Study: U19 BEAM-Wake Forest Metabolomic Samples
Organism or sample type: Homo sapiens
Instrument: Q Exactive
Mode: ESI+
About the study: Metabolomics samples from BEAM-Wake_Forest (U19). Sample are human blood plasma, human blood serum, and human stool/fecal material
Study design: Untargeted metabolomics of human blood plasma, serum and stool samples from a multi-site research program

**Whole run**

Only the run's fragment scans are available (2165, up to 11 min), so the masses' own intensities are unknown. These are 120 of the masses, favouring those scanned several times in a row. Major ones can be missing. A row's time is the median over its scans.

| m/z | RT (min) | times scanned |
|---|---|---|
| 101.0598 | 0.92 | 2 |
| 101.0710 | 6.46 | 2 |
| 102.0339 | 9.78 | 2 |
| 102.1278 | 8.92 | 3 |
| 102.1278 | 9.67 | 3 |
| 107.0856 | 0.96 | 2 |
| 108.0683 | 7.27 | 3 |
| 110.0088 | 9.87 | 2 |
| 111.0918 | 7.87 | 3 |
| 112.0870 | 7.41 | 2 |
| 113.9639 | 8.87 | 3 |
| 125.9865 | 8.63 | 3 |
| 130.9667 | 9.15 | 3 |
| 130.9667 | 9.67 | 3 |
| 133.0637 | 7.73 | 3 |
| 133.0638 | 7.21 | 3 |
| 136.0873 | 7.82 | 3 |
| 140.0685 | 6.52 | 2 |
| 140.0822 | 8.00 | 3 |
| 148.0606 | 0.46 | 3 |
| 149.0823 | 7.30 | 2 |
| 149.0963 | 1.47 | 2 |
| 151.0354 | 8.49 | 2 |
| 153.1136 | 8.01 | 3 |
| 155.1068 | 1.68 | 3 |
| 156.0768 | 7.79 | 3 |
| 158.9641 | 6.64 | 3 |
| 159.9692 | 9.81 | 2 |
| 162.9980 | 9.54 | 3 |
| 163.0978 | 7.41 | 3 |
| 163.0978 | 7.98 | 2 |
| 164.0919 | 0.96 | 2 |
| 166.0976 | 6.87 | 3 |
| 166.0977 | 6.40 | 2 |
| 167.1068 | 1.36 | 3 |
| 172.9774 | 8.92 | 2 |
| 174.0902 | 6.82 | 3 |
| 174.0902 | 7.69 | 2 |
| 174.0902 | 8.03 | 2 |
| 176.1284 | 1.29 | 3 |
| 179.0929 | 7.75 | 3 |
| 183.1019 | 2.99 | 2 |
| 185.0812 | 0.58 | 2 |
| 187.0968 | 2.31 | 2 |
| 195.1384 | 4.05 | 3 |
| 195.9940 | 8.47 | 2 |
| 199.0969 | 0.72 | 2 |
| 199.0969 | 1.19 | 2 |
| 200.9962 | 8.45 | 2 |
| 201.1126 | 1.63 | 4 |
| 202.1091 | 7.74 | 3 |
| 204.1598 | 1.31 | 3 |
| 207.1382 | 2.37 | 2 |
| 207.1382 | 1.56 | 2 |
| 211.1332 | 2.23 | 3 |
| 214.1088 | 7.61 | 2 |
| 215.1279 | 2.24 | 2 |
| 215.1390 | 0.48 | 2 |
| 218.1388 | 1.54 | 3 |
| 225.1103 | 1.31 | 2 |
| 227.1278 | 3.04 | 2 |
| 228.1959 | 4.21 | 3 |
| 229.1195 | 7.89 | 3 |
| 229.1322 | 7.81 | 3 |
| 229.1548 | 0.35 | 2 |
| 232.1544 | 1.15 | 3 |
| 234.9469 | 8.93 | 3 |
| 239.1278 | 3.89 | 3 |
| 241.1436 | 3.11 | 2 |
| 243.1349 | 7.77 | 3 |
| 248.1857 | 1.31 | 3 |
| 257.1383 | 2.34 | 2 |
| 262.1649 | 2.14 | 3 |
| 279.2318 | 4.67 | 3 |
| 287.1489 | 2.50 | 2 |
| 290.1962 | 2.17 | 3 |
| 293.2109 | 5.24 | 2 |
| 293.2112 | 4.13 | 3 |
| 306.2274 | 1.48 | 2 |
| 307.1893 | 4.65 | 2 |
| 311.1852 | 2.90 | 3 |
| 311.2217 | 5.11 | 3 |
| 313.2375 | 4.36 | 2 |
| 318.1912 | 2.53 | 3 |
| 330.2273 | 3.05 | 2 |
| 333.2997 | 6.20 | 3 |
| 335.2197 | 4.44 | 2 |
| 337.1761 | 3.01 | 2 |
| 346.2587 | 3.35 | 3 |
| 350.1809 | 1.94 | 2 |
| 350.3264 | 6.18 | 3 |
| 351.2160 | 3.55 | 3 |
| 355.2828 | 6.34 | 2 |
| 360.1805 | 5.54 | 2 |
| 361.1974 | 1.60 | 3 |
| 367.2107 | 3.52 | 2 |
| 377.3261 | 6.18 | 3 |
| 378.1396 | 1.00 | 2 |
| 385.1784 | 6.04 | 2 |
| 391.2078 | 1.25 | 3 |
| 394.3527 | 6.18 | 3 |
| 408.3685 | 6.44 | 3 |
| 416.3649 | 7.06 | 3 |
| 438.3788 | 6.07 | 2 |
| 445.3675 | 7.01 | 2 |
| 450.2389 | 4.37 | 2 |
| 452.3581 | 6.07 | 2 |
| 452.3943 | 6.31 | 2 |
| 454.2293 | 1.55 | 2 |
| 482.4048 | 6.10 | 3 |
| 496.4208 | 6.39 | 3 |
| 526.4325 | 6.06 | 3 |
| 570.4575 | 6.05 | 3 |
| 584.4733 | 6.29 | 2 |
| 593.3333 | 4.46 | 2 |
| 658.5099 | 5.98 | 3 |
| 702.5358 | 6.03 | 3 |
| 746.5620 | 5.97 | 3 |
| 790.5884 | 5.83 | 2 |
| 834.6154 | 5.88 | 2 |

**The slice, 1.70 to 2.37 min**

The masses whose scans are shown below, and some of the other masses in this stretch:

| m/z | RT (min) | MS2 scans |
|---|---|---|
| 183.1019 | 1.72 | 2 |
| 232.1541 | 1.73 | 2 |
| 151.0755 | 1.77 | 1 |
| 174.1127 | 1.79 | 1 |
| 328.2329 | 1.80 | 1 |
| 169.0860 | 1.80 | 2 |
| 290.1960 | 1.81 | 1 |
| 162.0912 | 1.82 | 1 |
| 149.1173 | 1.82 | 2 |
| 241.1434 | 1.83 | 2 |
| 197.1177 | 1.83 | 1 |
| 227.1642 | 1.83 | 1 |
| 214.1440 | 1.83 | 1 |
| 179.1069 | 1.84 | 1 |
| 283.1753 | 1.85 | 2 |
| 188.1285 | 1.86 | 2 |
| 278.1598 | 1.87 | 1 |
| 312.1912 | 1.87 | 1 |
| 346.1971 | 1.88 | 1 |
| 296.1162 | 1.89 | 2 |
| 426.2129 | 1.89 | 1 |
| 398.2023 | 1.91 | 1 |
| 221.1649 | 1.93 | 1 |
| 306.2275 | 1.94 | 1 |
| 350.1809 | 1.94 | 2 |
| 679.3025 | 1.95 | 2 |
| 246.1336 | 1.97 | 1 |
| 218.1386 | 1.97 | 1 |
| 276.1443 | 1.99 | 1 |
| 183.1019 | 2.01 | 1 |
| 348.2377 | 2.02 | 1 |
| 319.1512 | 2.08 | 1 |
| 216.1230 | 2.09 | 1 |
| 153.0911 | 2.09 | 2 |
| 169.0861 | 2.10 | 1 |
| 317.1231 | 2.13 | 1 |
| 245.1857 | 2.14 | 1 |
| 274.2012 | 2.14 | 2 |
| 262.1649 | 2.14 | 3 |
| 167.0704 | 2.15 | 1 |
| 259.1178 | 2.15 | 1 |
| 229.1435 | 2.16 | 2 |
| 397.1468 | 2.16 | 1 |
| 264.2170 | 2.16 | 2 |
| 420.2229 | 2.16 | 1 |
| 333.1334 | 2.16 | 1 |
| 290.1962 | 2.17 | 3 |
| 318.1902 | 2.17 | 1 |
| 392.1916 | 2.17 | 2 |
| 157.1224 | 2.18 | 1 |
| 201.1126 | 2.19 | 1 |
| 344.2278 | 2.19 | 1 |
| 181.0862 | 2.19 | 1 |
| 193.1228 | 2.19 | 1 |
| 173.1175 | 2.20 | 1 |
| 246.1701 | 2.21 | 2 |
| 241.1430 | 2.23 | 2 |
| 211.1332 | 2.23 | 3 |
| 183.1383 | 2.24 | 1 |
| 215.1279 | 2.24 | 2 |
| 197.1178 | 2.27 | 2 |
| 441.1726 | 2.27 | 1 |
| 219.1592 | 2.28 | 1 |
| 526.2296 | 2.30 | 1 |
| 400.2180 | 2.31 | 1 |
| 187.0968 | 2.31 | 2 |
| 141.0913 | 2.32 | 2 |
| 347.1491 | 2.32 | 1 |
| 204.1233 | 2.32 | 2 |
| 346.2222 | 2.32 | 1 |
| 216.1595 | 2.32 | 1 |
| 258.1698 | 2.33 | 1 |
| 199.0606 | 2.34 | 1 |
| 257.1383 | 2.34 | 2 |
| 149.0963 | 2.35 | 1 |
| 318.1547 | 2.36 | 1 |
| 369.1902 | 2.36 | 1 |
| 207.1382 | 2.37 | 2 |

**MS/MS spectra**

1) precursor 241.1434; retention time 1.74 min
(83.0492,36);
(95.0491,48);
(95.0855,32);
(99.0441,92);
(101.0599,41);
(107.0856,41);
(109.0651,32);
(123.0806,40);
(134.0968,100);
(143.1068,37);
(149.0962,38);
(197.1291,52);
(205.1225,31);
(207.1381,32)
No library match. Formula: undetermined. Mass differences fit 2 H2O to 205.1225, C6H10O4 to 95.0855. Fragments with one fitting formula: 149.0962 C10H13O+, 143.1068 C8H15O2+, 134.0968 C9H12N+, 123.0806 C8H11O+, 109.0651 C7H9O+, 107.0856 C8H11+, 101.0599 C5H9O2+, 99.0441 C5H7O2+, 95.0855 C7H11+, 95.0491 C6H7O+, 83.0492 C5H7O+.

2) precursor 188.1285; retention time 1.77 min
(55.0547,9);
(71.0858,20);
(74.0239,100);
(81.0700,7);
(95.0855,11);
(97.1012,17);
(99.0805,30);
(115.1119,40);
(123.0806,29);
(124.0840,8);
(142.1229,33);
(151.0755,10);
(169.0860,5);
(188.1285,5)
Likely 2-amino-4-oxononanoic acid, CCCCCC(=O)CC(N)C(=O)O (C9H17NO3, [M+H]+). Confidence 0.70. Likely class: Carboxylic acids and derivatives.
Candidates for C9H17NO3 [M+H]+, with the chance of each:
  0.70 2-amino-4-oxononanoic acid, CCCCCC(=O)CC(N)C(=O)O
  0.30 none of these
Annotated peaks:
  188.1285: C9H18NO3+ (precursor)
  142.1229: C8H16NO+ (CH2O2 lost)
  123.0806: C8H11O+
  115.1119: C7H15O+ (*CC(=O)CCCCC)
  99.0805: C6H11O+ (*C(=O)CCCCC)
  97.1012: C7H13+ (C2H5NO3 lost)
  95.0855: C7H11+ (C2H7NO3 lost)
  81.0700: C6H9+
  74.0239: C2H4NO2+
  71.0858: C5H11+ (*CCCCC)
  55.0547: C4H7+

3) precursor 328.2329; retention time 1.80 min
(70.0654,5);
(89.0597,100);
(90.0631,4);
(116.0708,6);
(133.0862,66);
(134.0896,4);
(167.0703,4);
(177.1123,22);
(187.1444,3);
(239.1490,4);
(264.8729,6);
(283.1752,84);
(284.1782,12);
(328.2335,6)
Tentatively CCOCCOCCOCCOCCOCCOCCO (C14H30O7, [M+NH4]+). Confidence 0.60. Likely class: Organooxygen compounds.
Candidates for C14H30O7 [M+NH4]+, with the chance of each:
  0.60 CCOCCOCCOCCOCCOCCOCCO
  0.40 none of these
Annotated peaks:
  328.2335: C14H34NO7+ (precursor)
  283.1752: C12H27O7+ (C2H7N lost)
  239.1490: C10H23O6+ (C4H11NO lost)
  177.1123: C8H17O4+
  133.0862: C6H13O3+
  89.0597: C4H9O2+

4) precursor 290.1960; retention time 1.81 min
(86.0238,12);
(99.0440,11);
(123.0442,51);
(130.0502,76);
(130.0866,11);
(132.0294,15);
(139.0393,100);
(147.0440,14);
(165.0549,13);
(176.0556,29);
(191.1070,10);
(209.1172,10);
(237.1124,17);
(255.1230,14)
A weak lead: CAR 7:0;O, C14H27NO5, [M+H]+. A better scan would help confirm this. Confidence 0.61.
Annotated peaks:
  209.1172: C12H17O3+
  191.1070: C12H15O2+
  176.0556: C6H10NO5+
  147.0440: C9H7O2+
  139.0393: C7H7O3+
  132.0294: C4H6NO4+
  130.0866: C6H12NO2+
  130.0502: C5H8NO3+
  123.0442: C7H7O2+
  99.0440: C5H7O2+
  86.0238: C3H4NO2+

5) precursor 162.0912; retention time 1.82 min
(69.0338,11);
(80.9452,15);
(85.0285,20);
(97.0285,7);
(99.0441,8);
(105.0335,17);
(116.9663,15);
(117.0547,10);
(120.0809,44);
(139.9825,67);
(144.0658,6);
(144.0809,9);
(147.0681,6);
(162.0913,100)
Best ion formula, uncertain: C10H12NO+.

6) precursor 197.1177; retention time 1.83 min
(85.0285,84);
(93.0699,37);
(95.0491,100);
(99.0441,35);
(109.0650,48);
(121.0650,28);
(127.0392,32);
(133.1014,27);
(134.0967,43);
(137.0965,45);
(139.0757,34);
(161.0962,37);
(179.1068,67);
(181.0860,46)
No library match. Formula: undetermined. Mass differences fit H2O to 179.1068, 2 H2O to 161.0962, C2H4O2 to 137.0965, CH2O2 + H2O to 133.1014. Fragments with one fitting formula: 139.0757 C8H11O2+, 137.0965 C9H13O+, 134.0967 C9H12N+, 133.1014 C10H13+, 127.0392 C6H7O3+, 121.0650 C8H9O+, 109.0650 C7H9O+, 99.0441 C5H7O2+, 95.0491 C6H7O+, 93.0699 C7H9+, 85.0285 C4H5O2+.

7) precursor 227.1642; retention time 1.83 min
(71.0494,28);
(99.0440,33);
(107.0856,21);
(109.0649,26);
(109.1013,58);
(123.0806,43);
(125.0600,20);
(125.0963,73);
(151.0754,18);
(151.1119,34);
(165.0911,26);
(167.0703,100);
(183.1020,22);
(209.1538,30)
C13H23O3+; most likely C13H22O3 as [M+H]+. No structure assigned. Confidence 0.99.
Annotated peaks:
  209.1538: C13H21O2+ (H2O lost)
  183.1020: C10H15O3+ (C3H8 lost)
  165.0911: C10H13O2+
  151.1119: C10H15O+ (C3H8O2 lost)
  125.0963: C8H13O+
  125.0600: C7H9O2+
  123.0806: C8H11O+
  109.1013: C8H13+
  109.0649: C7H9O+
  107.0856: C8H11+
  99.0440: C5H7O2+
  71.0494: C4H7O+

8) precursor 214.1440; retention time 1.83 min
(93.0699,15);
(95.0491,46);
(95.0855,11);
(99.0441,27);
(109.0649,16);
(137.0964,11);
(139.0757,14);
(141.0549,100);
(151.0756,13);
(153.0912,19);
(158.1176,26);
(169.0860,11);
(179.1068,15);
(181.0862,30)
Best ion formula, uncertain: C11H20NO3+. Confidence 0.88.
Annotated peaks:
  179.1068: C11H15O2+ (H2O + NH3 lost)
  169.0860: C9H13O3+ (C2H7N lost)
  158.1176: C8H16NO2+ (C3H4O lost)
  153.0912: C9H13O2+ (C2H7NO lost)
  151.0756: C9H11O2+
  141.0549: C7H9O3+ (C4H11N lost)
  139.0757: C8H11O2+ (C3H9NO lost)
  137.0964: C9H13O+ (C2H7NO2 lost)
  109.0649: C7H9O+
  99.0441: C5H7O2+
  95.0855: C7H11+
  95.0491: C6H7O+
  93.0699: C7H9+

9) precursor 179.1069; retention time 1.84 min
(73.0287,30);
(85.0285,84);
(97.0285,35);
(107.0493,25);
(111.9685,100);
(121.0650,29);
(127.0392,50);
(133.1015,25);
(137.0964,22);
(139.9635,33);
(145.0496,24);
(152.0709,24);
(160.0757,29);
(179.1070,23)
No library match. Formula: undetermined. Mass differences fit C2H2O to 137.0964, CH2O2 to 133.1015. Fragments with one fitting formula: 137.0964 C9H13O+, 133.1015 C10H13+, 121.0650 C8H9O+, 107.0493 C7H7O+, 97.0285 C5H5O2+, 85.0285 C4H5O2+, 73.0287 C3H5O2+.

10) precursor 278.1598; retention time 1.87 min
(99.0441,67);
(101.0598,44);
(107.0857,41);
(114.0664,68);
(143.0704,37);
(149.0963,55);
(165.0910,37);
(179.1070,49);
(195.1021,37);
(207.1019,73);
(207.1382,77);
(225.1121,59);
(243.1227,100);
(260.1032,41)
Best ion formula, uncertain: C12H24NO6+. Confidence 0.59.
Annotated peaks:
  243.1227: C12H19O5+ (H2O + NH3 lost)
  225.1121: C12H17O4+ (2 H2O + NH3 lost)
  207.1019: C12H15O3+
  195.1021: C11H15O3+
  179.1070: C11H15O2+
  165.0910: C10H13O2+
  149.0963: C10H13O+
  143.0704: C7H11O3+
  107.0857: C8H11+
  101.0598: C5H9O2+
  99.0441: C5H7O2+

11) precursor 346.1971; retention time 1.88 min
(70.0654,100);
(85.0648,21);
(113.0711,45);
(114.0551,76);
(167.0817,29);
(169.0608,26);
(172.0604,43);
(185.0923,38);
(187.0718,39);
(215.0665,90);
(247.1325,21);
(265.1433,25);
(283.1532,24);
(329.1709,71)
C15H28N3O6+; most likely C15H27N3O6 as [M+H]+. No structure assigned. Confidence 0.86.
Annotated peaks:
  329.1709: C15H25N2O6+ (NH3 lost)
  283.1532: C13H21N3O4+•
  247.1325: C13H17N3O2+•
  215.0665: C8H11N2O5+
  187.0718: C7H11N2O4+
  185.0923: C8H13N2O3+
  172.0604: C7H10NO4+
  169.0608: C7H9N2O3+
  167.0817: C8H11N2O2+
  114.0551: C5H8NO2+
  113.0711: C5H9N2O+
  85.0648: C5H9O+
  70.0654: C4H8N+

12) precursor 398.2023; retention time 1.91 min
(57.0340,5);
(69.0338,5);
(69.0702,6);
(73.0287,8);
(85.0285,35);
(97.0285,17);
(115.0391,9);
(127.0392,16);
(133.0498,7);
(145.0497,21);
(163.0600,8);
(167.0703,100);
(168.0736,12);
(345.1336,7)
Best ion formula, uncertain: C16H32NO10+. Another ion of the same compound would help confirm this. Confidence 0.56.
Annotated peaks:
  167.0703: C9H11O3+
  163.0600: C6H11O5+
  145.0497: C6H9O4+
  133.0498: C5H9O4+
  127.0392: C6H7O3+
  115.0391: C5H7O3+
  97.0285: C5H5O2+
  85.0285: C4H5O2+
  73.0287: C3H5O2+
  69.0702: C5H9+
  69.0338: C4H5O+
  57.0340: C3H5O+

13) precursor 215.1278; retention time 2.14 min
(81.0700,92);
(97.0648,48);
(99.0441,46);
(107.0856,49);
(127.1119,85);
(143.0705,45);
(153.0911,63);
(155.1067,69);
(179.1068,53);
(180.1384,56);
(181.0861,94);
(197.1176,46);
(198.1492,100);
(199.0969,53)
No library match. Formula: undetermined. Mass differences fit H2O to 197.1176, 2 H2O to 179.1068, C2H4O2 to 155.1067. Fragments with one fitting formula: 155.1067 C9H15O2+, 143.0705 C7H11O3+, 127.1119 C8H15O+, 107.0856 C8H11+, 99.0441 C5H7O2+, 97.0648 C6H9O+, 81.0700 C6H9+.

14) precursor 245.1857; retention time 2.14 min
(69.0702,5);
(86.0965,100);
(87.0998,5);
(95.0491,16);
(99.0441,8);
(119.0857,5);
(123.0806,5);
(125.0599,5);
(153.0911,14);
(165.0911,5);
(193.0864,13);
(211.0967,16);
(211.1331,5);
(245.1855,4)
C12H25N2O3+; most likely C12H24N2O3 as [M+H]+. No structure assigned. Confidence 0.90.
Candidates for C12H24N2O3 [M+H]+, with the chance of each:
  0.26 Leucylleucine, CC(C)CC(N)C(=O)NC(CC(C)C)C(=O)O
  0.08 H-Leu-Ile-OH, CCC(C)C(NC(=O)C(N)CC(C)C)C(=O)O
  0.04 H-Ile-Leu-OH, CCC(C)C(N)C(=O)NC(CC(C)C)C(=O)O
  0.62 none of these
Annotated peaks:
  245.1855: C12H25N2O3+ (precursor)
  153.0911: C9H13O2+
  125.0599: C7H9O2+
  123.0806: C8H11O+
  119.0857: C9H11+
  99.0441: C5H7O2+
  95.0491: C6H7O+
  86.0965: C5H12N+
  69.0702: C5H9+

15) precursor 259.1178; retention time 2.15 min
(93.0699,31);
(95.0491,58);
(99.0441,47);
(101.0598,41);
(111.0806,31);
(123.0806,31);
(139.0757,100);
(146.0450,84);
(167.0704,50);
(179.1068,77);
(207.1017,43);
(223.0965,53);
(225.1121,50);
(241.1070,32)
The ion is C12H19O6+. Confidence 0.99.
Annotated peaks:
  241.1070: C12H17O5+ (H2O lost)
  223.0965: C12H15O4+ (2 H2O lost)
  179.1068: C11H15O2+ (CH4O4 lost)
  167.0704: C9H11O3+ (C3H8O3 lost)
  139.0757: C8H11O2+
  123.0806: C8H11O+
  111.0806: C7H11O+
  101.0598: C5H9O2+
  99.0441: C5H7O2+
  95.0491: C6H7O+
  93.0699: C7H9+

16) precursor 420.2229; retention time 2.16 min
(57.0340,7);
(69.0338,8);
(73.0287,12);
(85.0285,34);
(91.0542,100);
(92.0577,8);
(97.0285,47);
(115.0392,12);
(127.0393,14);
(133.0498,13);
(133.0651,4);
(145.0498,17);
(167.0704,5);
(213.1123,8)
C19H34NO9+; most likely C19H30O9 as [M+NH4]+. No structure assigned. Confidence 0.91.
Annotated peaks:
  213.1123: C11H17O4+
  167.0704: C9H11O3+
  145.0498: C6H9O4+
  133.0651: C9H9O+
  133.0498: C5H9O4+
  127.0393: C6H7O3+
  115.0392: C5H7O3+
  97.0285: C5H5O2+
  91.0542: C7H7+
  85.0285: C4H5O2+
  73.0287: C3H5O2+
  69.0338: C4H5O+
  57.0340: C3H5O+

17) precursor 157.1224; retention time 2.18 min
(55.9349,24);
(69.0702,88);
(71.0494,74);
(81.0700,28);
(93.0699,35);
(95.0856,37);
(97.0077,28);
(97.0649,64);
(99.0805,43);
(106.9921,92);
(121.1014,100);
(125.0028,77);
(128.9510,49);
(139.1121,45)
C9H17O2+; most likely C9H16O2 as [M+H]+. No structure assigned. Confidence 0.96.
Candidates for C9H16O2 [M+H]+, with the chance of each:
  0.20 Delta-nonalactone, CCCCC1CCCC(=O)O1
  0.04 Hept-trans-2-en-1-yl acetate, CCCCC=CCOC(C)=O
  0.04 3-Methyl-4-octanolide, CCCCC1OC(=O)CC1C
  0.03 Allyl hexanoate, C=CCOC(=O)CCCCC
  0.03 -Nonanolactone, CCCCCC1CCC(=O)O1
  0.66 none of these
Annotated peaks:
  139.1121: C9H15O+ (H2O lost)
  121.1014: C9H13+ (2 H2O lost)
  99.0805: C6H11O+ (C3H6O lost)
  97.0649: C6H9O+ (C3H8O lost)
  95.0856: C7H11+ (C2H6O2 lost)
  93.0699: C7H9+
  81.0700: C6H9+ (C3H8O2 lost)
  71.0494: C4H7O+ (C5H10O lost)
  69.0702: C5H9+ (C4H8O2 lost)

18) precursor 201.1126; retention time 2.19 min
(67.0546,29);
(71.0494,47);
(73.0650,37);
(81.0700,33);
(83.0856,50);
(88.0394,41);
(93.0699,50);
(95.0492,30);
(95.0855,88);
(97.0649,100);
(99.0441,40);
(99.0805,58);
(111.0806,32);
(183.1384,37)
Best ion formula, uncertain: C10H17O4+. Confidence 0.79.
Annotated peaks:
  111.0806: C7H11O+ (C3H6O3 lost)
  99.0805: C6H11O+
  99.0441: C5H7O2+
  97.0649: C6H9O+
  95.0855: C7H11+
  95.0492: C6H7O+
  93.0699: C7H9+
  83.0856: C6H11+
  81.0700: C6H9+
  73.0650: C4H9O+
  71.0494: C4H7O+
  67.0546: C5H7+

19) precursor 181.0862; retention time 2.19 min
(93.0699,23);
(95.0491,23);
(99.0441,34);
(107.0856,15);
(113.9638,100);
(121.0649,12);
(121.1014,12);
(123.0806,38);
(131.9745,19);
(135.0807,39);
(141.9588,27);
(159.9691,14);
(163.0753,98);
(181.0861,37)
The ion is C10H13O3+. Confidence 0.99.
Annotated peaks:
  181.0861: C10H13O3+ (precursor)
  163.0753: C10H11O2+ (H2O lost)
  135.0807: C9H11O+ (CH2O2 lost)
  123.0806: C8H11O+ (C2H2O2 lost)
  121.0649: C8H9O+ (C2H4O2 lost)
  107.0856: C8H11+ (C2H2O3 lost)
  99.0441: C5H7O2+ (C5H6O lost)
  95.0491: C6H7O+ (C4H6O2 lost)
  93.0699: C7H9+ (C3H4O3 lost)

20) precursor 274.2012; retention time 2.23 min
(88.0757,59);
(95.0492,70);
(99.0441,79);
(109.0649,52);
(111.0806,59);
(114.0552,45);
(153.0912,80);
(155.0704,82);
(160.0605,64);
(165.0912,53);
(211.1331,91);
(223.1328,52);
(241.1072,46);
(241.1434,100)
Best ion formula, uncertain: C14H28NO4+. A better scan would help confirm this. Confidence 0.80.
Annotated peaks:
  211.1331: C12H19O3+
  160.0605: C6H10NO4+
  114.0552: C5H8NO2+
  111.0806: C7H11O+
  109.0649: C7H9O+
  99.0441: C5H7O2+
  95.0492: C6H7O+
  88.0757: C4H10NO+

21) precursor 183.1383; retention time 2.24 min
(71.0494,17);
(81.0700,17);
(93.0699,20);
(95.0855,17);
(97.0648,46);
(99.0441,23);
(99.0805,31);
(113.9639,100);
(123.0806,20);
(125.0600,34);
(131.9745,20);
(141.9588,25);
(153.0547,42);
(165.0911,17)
The ion is C11H19O2+. A better scan would help confirm this. Confidence 0.97.
Annotated peaks:
  125.0600: C7H9O2+ (C4H10 lost)
  123.0806: C8H11O+ (C3H8O lost)
  99.0805: C6H11O+ (C5H8O lost)
  99.0441: C5H7O2+ (C6H12 lost)
  97.0648: C6H9O+ (C5H10O lost)
  95.0855: C7H11+ (C4H8O2 lost)
  93.0699: C7H9+ (C4H10O2 lost)
  81.0700: C6H9+
  71.0494: C4H7O+

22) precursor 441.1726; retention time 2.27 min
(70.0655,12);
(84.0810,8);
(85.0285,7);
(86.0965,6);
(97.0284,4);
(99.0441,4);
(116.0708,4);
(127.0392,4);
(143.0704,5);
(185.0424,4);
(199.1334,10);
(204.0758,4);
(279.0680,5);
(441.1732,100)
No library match. Formula: undetermined. Fragments with one fitting formula: 143.0704 C7H11O3+, 127.0392 C6H7O3+, 116.0708 C5H10NO2+, 99.0441 C5H7O2+, 97.0284 C5H5O2+, 86.0965 C5H12N+, 85.0285 C4H5O2+, 84.0810 C5H10N+, 70.0655 C4H8N+. Commonly read as 86.0965 (leucine or isoleucine immonium), 84.0810 (lysine or pipecolate immonium), 70.0655 (proline immonium), though other structures fit.

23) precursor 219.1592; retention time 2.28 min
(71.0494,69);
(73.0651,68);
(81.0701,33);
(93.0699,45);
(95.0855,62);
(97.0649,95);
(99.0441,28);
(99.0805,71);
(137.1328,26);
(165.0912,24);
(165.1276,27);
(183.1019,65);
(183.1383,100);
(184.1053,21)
C11H23O4+; most likely C11H22O4 as [M+H]+. No structure assigned. Confidence 0.95.
Annotated peaks:
  183.1383: C11H19O2+ (2 H2O lost)
  165.1276: C11H17O+ (3 H2O lost)
  137.1328: C10H17+
  99.0805: C6H11O+
  99.0441: C5H7O2+
  97.0649: C6H9O+
  95.0855: C7H11+
  93.0699: C7H9+
  81.0701: C6H9+
  73.0651: C4H9O+
  71.0494: C4H7O+

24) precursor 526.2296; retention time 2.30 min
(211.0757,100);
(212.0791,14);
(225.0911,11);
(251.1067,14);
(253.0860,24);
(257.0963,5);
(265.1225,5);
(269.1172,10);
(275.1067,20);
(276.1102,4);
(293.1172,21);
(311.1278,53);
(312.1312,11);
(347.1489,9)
C25H36NO11+; most likely C25H32O11 as [M+NH4]+. No structure assigned. Confidence 0.94.
Annotated peaks:
  347.1489: C19H23O6+
  275.1067: C19H15O2+
  269.1172: C17H17O3+
  265.1225: C18H17O2+
  257.0963: C19H13O+
  253.0860: C16H13O3+
  251.1067: C17H15O2+
  225.0911: C15H13O2+
  211.0757: C14H11O2+

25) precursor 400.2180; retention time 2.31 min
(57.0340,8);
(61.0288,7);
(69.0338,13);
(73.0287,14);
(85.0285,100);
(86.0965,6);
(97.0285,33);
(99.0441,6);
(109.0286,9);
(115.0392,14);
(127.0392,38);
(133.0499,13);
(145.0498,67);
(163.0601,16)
C16H34NO10+; most likely C16H30O10 as [M+NH4]+. No structure assigned. Confidence 0.97. Likely class: Fatty Acyls.
Candidates for C16H30O10 [M+NH4]+, with the chance of each:
  0.10 CC(C)CCOC1OC(COC2OCC(O)C(O)C2O)C(O)C(O)C1O
  0.08 CCCCCOC1OC(COC2OCC(O)C(O)C2O)C(O)C(O)C1O (in silico)
  0.82 none of these
Annotated peaks:
  163.0601: C6H11O5+
  145.0498: C6H9O4+
  133.0499: C5H9O4+
  127.0392: C6H7O3+
  115.0392: C5H7O3+
  109.0286: C6H5O2+
  99.0441: C5H7O2+
  97.0285: C5H5O2+
  85.0285: C4H5O2+
  73.0287: C3H5O2+
  69.0338: C4H5O+
  61.0288: C2H5O2+
  57.0340: C3H5O+

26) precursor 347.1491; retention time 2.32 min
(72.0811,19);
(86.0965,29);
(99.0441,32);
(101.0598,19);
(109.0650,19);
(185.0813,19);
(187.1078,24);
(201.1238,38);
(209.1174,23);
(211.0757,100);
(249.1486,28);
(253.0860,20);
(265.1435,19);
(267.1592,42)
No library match. Formula: undetermined. Fragments with one fitting formula: 109.0650 C7H9O+, 101.0598 C5H9O2+, 99.0441 C5H7O2+, 86.0965 C5H12N+, 72.0811 C4H10N+. Commonly read as 86.0965 (leucine or isoleucine immonium), though other structures fit.

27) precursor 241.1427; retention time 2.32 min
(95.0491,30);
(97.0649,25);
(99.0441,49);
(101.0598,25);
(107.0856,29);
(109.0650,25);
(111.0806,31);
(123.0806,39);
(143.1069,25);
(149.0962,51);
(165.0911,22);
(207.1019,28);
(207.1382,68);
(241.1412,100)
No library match. Formula: undetermined. Fragments with one fitting formula: 149.0962 C10H13O+, 143.1069 C8H15O2+, 123.0806 C8H11O+, 111.0806 C7H11O+, 109.0650 C7H9O+, 107.0856 C8H11+, 101.0598 C5H9O2+, 99.0441 C5H7O2+, 97.0649 C6H9O+, 95.0491 C6H7O+.

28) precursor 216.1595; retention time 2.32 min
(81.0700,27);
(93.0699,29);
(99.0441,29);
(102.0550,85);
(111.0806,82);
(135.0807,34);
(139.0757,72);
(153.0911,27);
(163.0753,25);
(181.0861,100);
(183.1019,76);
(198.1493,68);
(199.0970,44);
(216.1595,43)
C11H22NO3+; most likely C11H21NO3 as [M+H]+. No structure assigned. Confidence 0.75.
Annotated peaks:
  216.1595: C11H22NO3+ (precursor)
  198.1493: C11H20NO2+ (H2O lost)
  153.0911: C9H13O2+
  139.0757: C8H11O2+
  135.0807: C9H11O+
  111.0806: C7H11O+
  102.0550: C4H8NO2+
  99.0441: C5H7O2+
  93.0699: C7H9+
  81.0700: C6H9+

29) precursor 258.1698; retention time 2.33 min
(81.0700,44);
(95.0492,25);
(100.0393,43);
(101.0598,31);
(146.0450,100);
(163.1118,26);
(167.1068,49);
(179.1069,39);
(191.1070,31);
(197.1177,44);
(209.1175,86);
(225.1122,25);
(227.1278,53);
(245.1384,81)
C13H24NO4+; most likely C13H23NO4 as [M+H]+. No structure assigned. A better scan would help confirm this. Confidence 0.86.
Annotated peaks:
  227.1278: C12H19O4+ (CH5N lost)
  209.1175: C12H17O3+
  197.1177: C11H17O3+ (C2H7NO lost)
  191.1070: C12H15O2+
  179.1069: C11H15O2+
  167.1068: C10H15O2+ (C3H9NO2 lost)
  163.1118: C11H15O+
  146.0450: C5H8NO4+
  101.0598: C5H9O2+
  100.0393: C4H6NO2+
  95.0492: C6H7O+
  81.0700: C6H9+

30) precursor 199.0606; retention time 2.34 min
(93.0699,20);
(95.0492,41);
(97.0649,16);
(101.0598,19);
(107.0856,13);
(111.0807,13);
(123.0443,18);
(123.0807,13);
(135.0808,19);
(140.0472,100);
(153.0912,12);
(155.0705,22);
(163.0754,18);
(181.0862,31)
[M+H]+ of C9H10O5; a weak lead is Syringic acid, COc1cc(C(=O)O)cc(OC)c1O or something close to it. Confidence 0.51.
Candidates for C9H10O5 [M+H]+, with the chance of each:
  0.22 Syringic acid, COc1cc(C(=O)O)cc(OC)c1O
  0.16 3-Hydroxy-4,5-dimethoxybenzoic acid, COc1cc(C(=O)O)cc(O)c1OC
  0.62 none of these
Annotated peaks:
  155.0705: C8H11O3+ (CO2 lost)
  140.0472: C7H8O3+•
  123.0443: C7H7O2+ (C2H4O3 lost)
  111.0807: C7H11O+ (C2O4 lost)
  101.0598: C5H9O2+ (C4H2O3 lost)
  97.0649: C6H9O+
  95.0492: C6H7O+
  93.0699: C7H9+

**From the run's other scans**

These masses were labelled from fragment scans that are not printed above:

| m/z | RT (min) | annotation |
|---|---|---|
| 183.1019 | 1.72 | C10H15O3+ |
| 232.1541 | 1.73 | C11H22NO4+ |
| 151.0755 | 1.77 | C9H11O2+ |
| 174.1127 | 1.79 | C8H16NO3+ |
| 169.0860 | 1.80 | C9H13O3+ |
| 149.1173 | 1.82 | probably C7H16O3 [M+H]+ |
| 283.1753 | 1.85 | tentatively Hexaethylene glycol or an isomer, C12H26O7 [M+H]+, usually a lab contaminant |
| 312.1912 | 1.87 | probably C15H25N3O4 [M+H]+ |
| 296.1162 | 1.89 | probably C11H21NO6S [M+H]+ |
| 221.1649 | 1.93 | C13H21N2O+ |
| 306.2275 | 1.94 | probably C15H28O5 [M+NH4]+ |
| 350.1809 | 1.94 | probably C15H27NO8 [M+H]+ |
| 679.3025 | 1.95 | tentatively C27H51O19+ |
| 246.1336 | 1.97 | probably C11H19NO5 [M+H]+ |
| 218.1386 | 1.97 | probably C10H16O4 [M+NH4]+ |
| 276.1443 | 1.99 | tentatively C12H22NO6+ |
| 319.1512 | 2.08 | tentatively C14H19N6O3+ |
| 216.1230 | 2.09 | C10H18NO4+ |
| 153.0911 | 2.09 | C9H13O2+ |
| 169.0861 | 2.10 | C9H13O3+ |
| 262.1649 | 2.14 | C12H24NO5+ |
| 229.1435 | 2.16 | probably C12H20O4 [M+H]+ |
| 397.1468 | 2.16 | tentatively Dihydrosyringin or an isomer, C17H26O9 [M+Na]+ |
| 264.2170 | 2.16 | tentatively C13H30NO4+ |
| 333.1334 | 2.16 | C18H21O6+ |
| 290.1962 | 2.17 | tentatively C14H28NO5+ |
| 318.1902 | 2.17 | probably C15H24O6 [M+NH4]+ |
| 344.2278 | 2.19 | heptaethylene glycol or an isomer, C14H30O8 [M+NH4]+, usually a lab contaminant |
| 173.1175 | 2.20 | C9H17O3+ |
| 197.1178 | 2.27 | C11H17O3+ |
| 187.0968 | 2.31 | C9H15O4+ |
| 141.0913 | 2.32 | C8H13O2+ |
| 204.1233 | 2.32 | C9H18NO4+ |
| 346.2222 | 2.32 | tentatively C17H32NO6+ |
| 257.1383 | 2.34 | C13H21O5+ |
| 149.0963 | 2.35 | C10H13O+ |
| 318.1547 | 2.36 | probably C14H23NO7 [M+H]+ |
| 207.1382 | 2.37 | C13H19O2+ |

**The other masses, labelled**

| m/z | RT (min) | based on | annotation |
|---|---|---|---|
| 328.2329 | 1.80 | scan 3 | tentatively CCOCCOCCOCCOCCOCCOCCO, C14H30O7 [M+NH4]+, usually a lab contaminant |
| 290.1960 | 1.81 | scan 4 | tentatively CAR 7:0;O, C14H27NO5 [M+H]+ |
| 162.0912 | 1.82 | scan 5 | tentatively C10H12NO+ |
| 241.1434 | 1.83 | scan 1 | unknown |
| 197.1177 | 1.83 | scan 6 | unknown |
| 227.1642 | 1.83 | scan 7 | probably C13H22O3 [M+H]+ |
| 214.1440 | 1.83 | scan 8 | tentatively C11H20NO3+ |
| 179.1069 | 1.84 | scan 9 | unknown |
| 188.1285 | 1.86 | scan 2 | likely 2-amino-4-oxononanoic acid, C9H17NO3 [M+H]+ |
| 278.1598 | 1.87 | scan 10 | tentatively C12H24NO6+ |
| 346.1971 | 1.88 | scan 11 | probably C15H27N3O6 [M+H]+ |
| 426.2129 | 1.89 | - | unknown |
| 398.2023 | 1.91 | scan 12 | tentatively C16H32NO10+ |
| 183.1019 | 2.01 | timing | probably [M+H-H2O]+ of the molecule that gives 218.1386 (C10H16O4) |
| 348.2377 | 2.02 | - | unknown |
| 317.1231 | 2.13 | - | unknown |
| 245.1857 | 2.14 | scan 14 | probably C12H24N2O3 [M+H]+ |
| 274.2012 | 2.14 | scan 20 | tentatively C14H28NO4+ |
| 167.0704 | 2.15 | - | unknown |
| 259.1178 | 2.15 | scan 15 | C12H19O6+ |
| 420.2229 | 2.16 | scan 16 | probably C19H30O9 [M+NH4]+ |
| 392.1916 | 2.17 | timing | probably [M+NH4]+ of the molecule that gives 397.1468 (tentatively Dihydrosyringin or an isomer) |
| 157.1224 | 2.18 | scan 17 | probably C9H16O2 [M+H]+ |
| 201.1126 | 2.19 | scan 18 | tentatively C10H17O4+ |
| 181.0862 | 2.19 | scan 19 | C10H13O3+ |
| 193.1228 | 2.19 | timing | probably [M+H-2H2O]+ of the molecule that gives 229.1435 (C12H20O4) |
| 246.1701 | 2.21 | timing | probably [M+NH4]+ of the molecule that gives 229.1435 (C12H20O4) |
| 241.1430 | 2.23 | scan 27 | unknown |
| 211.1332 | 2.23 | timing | probably [M+H-H2O]+ of the molecule that gives 229.1435 (C12H20O4) |
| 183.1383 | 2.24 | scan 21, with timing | probably [M+H-2H2O]+ of the molecule that gives 219.1592 (C11H22O4) |
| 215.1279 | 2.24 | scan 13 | unknown |
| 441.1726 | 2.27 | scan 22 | unknown |
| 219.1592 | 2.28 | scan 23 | probably C11H22O4 [M+H]+ |
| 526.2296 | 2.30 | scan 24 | probably C25H32O11 [M+NH4]+ |
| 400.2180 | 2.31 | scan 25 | probably C16H30O10 [M+NH4]+ |
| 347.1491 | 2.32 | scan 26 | unknown |
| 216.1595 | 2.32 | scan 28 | probably C11H21NO3 [M+H]+ |
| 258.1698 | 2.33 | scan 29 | probably C13H23NO4 [M+H]+ |
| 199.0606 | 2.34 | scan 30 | tentatively Syringic acid or an isomer, C9H10O5 [M+H]+ |
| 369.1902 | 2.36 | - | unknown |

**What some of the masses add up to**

- At 1.97 min, 2 masses probably come from one molecule, C10H16O4: 218.1386 [M+NH4]+ and 183.1019 [M+H-H2O]+.
- At 2.16 min, 4 masses probably come from one molecule, C12H20O4: 229.1435 [M+H]+, 246.1701 [M+NH4]+, 211.1332 [M+H-H2O]+ and 193.1228 [M+H-2H2O]+.
- At 2.16 min, 2 masses probably come from one molecule, tentatively Dihydrosyringin or an isomer (C17H26O9): 397.1468 [M+Na]+ and 392.1916 [M+NH4]+.
- At 2.28 min, 2 masses probably come from one molecule, C11H22O4: 219.1592 [M+H]+ and 183.1383 [M+H-2H2O]+.